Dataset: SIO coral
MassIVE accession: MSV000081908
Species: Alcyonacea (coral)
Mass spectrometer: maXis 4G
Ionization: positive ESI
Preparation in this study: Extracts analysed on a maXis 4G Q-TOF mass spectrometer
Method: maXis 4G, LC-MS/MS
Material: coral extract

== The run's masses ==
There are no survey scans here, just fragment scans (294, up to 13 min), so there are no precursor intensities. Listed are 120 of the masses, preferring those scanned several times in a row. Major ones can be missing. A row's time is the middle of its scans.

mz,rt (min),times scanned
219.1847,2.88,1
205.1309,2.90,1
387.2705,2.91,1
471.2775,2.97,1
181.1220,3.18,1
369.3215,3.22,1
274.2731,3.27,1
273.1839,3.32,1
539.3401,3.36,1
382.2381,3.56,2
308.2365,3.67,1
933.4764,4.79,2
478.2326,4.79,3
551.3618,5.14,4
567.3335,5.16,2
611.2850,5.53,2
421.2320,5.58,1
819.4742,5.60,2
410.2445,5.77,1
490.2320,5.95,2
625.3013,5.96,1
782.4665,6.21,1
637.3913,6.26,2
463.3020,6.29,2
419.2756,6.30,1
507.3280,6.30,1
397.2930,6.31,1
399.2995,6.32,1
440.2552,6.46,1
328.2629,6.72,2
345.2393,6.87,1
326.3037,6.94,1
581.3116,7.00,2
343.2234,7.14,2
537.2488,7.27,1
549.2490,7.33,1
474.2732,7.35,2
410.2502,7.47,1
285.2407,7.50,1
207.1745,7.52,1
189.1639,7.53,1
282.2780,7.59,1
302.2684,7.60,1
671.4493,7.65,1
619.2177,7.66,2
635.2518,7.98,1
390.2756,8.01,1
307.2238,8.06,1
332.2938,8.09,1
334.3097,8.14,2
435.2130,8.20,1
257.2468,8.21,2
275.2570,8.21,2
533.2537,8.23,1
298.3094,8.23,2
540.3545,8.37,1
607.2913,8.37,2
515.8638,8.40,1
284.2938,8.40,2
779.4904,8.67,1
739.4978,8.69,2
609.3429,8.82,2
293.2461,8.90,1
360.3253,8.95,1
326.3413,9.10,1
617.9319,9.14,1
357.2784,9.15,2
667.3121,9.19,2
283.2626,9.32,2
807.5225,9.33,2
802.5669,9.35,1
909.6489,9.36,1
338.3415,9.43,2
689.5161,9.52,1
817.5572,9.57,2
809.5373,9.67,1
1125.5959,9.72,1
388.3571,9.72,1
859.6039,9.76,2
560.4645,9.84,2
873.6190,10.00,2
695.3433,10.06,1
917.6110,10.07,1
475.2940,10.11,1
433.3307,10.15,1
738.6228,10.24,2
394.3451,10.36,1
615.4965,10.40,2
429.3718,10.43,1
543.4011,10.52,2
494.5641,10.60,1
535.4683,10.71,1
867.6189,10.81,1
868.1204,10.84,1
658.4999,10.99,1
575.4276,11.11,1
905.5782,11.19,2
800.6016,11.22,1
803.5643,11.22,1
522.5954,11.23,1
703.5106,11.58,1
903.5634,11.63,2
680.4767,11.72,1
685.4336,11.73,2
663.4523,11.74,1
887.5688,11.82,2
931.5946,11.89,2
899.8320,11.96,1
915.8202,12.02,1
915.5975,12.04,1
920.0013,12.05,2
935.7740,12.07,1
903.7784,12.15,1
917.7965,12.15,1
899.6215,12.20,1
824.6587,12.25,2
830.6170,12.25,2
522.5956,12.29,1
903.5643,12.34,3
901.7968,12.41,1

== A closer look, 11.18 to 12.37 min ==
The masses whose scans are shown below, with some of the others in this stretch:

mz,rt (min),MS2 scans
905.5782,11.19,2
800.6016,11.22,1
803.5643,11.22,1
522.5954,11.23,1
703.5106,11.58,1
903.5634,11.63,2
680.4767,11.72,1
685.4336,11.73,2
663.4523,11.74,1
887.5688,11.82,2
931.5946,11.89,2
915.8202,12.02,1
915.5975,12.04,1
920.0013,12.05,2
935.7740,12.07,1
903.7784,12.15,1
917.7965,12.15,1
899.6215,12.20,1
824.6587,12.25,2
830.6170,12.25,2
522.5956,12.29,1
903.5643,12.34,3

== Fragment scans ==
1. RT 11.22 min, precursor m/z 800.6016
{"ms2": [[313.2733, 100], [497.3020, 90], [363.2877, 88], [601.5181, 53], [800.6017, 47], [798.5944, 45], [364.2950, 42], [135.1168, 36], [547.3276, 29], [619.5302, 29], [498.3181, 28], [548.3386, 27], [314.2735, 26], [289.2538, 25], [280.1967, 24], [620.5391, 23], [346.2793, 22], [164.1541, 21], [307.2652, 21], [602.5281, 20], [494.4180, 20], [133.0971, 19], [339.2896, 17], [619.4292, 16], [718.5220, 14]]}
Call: Ion formula probably C48H82NO8+.
Peak assignments: 135.1168 C10H15+ | 313.2733 C19H37O3+ | 339.2896 C21H39O3+ | 363.2877 C23H39O3+ | 364.2950 C23H40O3+• | 494.4180 C30H56NO4+ | 498.3181 C30H44NO5+ | 547.3276 C31H47O8+ | 601.5181 C39H69O4+ loss of C9H13NO4 | 602.5281 C42H68NO+ loss of C6H14O7 | 620.5391 C42H70NO2+ loss of C6H12O6 | 718.5220 C42H72NO8+ loss of C6H10

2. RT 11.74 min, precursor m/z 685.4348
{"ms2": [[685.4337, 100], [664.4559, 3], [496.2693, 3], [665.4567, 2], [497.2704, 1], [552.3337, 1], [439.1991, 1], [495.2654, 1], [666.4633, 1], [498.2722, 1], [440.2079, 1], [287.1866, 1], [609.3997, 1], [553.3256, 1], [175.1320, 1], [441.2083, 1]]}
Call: Ion formula probably C42H63NaO4P+.

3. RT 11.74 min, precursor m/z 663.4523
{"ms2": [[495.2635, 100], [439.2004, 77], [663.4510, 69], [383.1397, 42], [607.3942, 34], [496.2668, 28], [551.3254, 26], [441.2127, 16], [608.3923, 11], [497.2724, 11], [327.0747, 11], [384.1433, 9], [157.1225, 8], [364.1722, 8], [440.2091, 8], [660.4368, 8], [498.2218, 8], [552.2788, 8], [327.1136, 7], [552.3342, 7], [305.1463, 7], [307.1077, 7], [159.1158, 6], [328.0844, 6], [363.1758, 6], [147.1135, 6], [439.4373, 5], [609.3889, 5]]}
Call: [M+H]+ of C42H63O4P, probably Tris(2,4-di-tert-butylphenyl)phosphate, CC(C)(C)c1ccc(OP(=O)(Oc2ccc(C(C)(C)C)cc2C(C)(C)C)Oc2ccc(C(C)(C)C)cc2C(C)(C)C)c(C(C)(C)C)c1. Likely class: Organic phosphoric acids and derivatives.
Peak assignments: 159.1158 C12H15+ | 307.1077 C16H20O4P+ | 327.1136 C19H20O3P+ | 383.1397 C22H24O4P+ | 439.2004 C26H32O4P+ | 495.2635 C30H40O4P+ loss of C12H24 | 551.3254 C34H48O4P+ loss of C8H16 | 663.4510 precursor
Possible structures for C42H63O4P [M+H]+ (probability): Tris(2,4-di-tert-butylphenyl)phosphate, CC(C)(C)c1ccc(OP(=O)(Oc2ccc(C(C)(C)C)cc2C(C)(C)C)Oc2ccc(C(C)(C)C)cc2C(C)(C)C)c(C(C)(C)C)c1, p=82% | something else, p=18%

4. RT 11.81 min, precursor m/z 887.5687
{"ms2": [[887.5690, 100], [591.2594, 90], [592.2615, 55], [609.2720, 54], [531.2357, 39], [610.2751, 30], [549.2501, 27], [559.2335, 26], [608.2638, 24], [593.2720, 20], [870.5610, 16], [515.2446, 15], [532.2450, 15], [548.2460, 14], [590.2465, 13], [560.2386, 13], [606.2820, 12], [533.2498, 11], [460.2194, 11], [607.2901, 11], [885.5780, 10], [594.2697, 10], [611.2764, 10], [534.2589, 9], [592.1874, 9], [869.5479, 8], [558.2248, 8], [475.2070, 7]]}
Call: Ion formula probably C55H75N4O6+. This scan alone may not settle the call.
Peak assignments: 460.2194 C27H30N3O4+ | 515.2446 C33H31N4O2+ | 531.2357 C33H31N4O3+ | 533.2498 C30H35N3O6+• | 534.2589 C30H36N3O6+ | 549.2501 C33H33N4O4+ | 558.2248 C36H32NO5+ | 559.2335 C34H31N4O4+ | 591.2594 C35H35N4O5+ | 593.2720 C35H37N4O5+ | 594.2697 C36H38N2O6+• | 606.2820 C38H40NO6+ | 607.2901 C36H39N4O5+ | 608.2638 C35H36N4O6+• | 609.2720 C35H37N4O6+ | 610.2751 C35H38N4O6+• | 870.5610 C55H74N4O5+• | 887.5690 precursor
Possible structures for C55H74N4O6 [M+H]+ (probability): Bacteriochlorophyll B, CC=C1c2cc3[nH]c4c(c3C)C(=O)C(C(=O)OC)c4c3nc(cc4[nH]c(cc(n2)C1C)c(C(C)=O)c4C)C(C)C3CCC(=O)OCC=C(C)CCCC(C)CCCC(C)CCCC(C)C, p=20% | something else, p=80%

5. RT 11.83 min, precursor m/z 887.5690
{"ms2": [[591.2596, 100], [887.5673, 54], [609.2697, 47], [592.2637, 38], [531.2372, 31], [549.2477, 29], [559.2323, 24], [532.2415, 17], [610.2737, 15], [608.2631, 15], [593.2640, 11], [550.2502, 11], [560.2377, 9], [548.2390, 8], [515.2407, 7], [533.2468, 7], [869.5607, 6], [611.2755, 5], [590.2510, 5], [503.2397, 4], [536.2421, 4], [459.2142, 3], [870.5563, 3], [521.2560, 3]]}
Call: Ion formula probably C55H75N4O6+. This scan alone may not settle the call.
Peak assignments: 531.2372 C33H31N4O3+ | 532.2415 C30H34N3O6+ | 548.2390 C35H34NO5+ | 549.2477 C33H33N4O4+ | 559.2323 C34H31N4O4+ | 590.2510 C37H36NO6+ | 591.2596 C35H35N4O5+ | 593.2640 C36H37N2O6+ | 608.2631 C35H36N4O6+• | 609.2697 C35H37N4O6+ | 887.5673 precursor
Possible structures for C55H74N4O6 [M+H]+ (probability): Bacteriochlorophyll B, CC=C1c2cc3[nH]c4c(c3C)C(=O)C(C(=O)OC)c4c3nc(cc4[nH]c(cc(n2)C1C)c(C(C)=O)c4C)C(C)C3CCC(=O)OCC=C(C)CCCC(C)CCCC(C)CCCC(C)C, p=20% | something else, p=80%

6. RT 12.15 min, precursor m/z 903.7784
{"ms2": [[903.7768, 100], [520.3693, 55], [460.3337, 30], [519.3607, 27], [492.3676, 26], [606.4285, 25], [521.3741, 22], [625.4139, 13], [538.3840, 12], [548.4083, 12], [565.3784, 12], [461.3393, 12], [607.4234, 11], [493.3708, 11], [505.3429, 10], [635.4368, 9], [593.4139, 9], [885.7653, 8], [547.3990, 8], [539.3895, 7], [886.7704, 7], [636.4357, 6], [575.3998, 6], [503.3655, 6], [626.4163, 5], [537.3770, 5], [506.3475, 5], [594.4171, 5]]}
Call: Ion formula probably C60H103O5+. This scan alone may not settle the call. Much of the strong signal is not assigned to this ion.

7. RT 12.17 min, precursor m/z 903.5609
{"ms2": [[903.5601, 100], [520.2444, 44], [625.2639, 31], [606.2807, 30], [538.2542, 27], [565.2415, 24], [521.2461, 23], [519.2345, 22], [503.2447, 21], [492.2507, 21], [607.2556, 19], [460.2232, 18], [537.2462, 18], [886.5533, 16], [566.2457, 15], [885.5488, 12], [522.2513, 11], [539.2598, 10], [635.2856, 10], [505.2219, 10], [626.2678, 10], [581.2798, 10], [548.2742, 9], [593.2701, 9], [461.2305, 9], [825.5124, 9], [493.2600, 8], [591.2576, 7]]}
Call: Ion formula probably C55H75N4O7+. This spectrum alone may not be enough to confirm it.
Peak assignments: 492.2507 C33H34NO3+ | 503.2447 C32H31N4O2+ | 519.2345 C31H35O7+ | 537.2462 C32H33N4O4+ | 548.2742 C31H38N3O6+ | 565.2415 C33H33N4O5+ | 591.2576 C35H35N4O5+ | 606.2807 C38H40NO6+ | 607.2556 C35H35N4O6+ | 625.2639 C35H37N4O7+ | 635.2856 C37H39N4O6+ | 825.5124 C49H69N4O7+ loss of C6H6 | 885.5488 C55H73N4O6+ loss of H2O | 886.5533 C55H74N4O6+• | 903.5601 precursor

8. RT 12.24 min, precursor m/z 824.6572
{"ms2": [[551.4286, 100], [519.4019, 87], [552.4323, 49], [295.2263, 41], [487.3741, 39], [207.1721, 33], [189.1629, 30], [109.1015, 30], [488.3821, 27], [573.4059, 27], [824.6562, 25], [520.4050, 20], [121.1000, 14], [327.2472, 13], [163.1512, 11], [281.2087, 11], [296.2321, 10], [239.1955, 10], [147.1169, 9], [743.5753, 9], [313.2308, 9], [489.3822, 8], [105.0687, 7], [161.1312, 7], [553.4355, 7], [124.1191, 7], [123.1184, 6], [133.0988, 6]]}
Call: Small ions: 161.1312 C12H17+, 147.1169 C11H15+, 121.1000 C9H13+, 109.1015 C8H13+, 105.0687 C8H9+. No confident formula. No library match.

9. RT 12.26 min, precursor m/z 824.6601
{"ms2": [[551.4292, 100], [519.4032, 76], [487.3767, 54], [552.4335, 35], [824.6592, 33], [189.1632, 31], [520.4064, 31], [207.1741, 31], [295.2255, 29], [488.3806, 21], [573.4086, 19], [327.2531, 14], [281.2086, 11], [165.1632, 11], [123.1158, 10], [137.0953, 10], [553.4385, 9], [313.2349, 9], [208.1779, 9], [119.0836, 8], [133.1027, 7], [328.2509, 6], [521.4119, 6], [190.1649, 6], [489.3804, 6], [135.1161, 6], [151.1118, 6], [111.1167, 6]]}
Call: Small ions: 165.1632 C12H21+, 151.1118 C10H15O+, 135.1161 C10H15+, 123.1158 C9H15+, 111.1167 C8H15+. No confident formula. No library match.

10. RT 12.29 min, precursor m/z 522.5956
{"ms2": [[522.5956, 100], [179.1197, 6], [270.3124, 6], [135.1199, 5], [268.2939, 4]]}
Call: Ion formula probably C36H76N+.

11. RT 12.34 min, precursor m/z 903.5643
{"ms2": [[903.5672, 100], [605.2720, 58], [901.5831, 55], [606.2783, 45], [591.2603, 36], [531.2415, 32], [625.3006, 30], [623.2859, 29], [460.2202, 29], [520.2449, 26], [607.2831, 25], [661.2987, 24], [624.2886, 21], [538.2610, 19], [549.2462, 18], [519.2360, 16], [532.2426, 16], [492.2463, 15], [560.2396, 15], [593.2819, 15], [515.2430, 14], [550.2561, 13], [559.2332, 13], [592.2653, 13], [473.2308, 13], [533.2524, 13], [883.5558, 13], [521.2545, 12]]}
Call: Losses from the precursor: HF to 883.5558. No confident formula. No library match.

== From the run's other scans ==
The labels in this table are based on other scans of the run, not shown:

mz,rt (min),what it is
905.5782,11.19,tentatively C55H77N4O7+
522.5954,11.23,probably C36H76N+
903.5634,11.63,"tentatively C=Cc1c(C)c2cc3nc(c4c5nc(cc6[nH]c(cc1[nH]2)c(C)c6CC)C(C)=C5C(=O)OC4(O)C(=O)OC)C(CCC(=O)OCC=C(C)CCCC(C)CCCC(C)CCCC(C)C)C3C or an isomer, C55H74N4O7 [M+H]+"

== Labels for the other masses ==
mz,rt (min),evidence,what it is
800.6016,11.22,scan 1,tentatively C48H82NO8+
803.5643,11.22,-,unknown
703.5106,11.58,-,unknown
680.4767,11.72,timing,"probably [M+NH4]+ of the molecule that gives 663.4523 (likely Tris(2,4-di-tert-butylphenyl)phosphate), usually a lab contaminant"
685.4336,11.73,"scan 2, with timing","probably [M+Na]+ of the molecule that gives 663.4523 (likely Tris(2,4-di-tert-butylphenyl)phosphate), usually a lab contaminant"
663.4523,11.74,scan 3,"likely Tris(2,4-di-tert-butylphenyl)phosphate, C42H63O4P [M+H]+, usually a lab contaminant"
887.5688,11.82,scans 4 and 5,tentatively C55H75N4O6+
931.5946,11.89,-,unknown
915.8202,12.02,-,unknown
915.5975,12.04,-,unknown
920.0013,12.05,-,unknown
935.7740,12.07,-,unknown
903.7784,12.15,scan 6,tentatively C60H103O5+ (the spectrum may be mixed)
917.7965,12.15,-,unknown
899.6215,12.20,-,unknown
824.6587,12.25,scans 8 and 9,unknown
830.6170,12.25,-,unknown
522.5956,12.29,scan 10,tentatively C36H76N+
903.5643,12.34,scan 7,tentatively C55H75N4O7+

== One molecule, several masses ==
- At 11.74 min, 3 masses probably come from one molecule, likely Tris(2,4-di-tert-butylphenyl)phosphate (C42H63O4P), usually a lab contaminant: 663.4523 [M+H]+, 685.4336 [M+Na]+ and 680.4767 [M+NH4]+.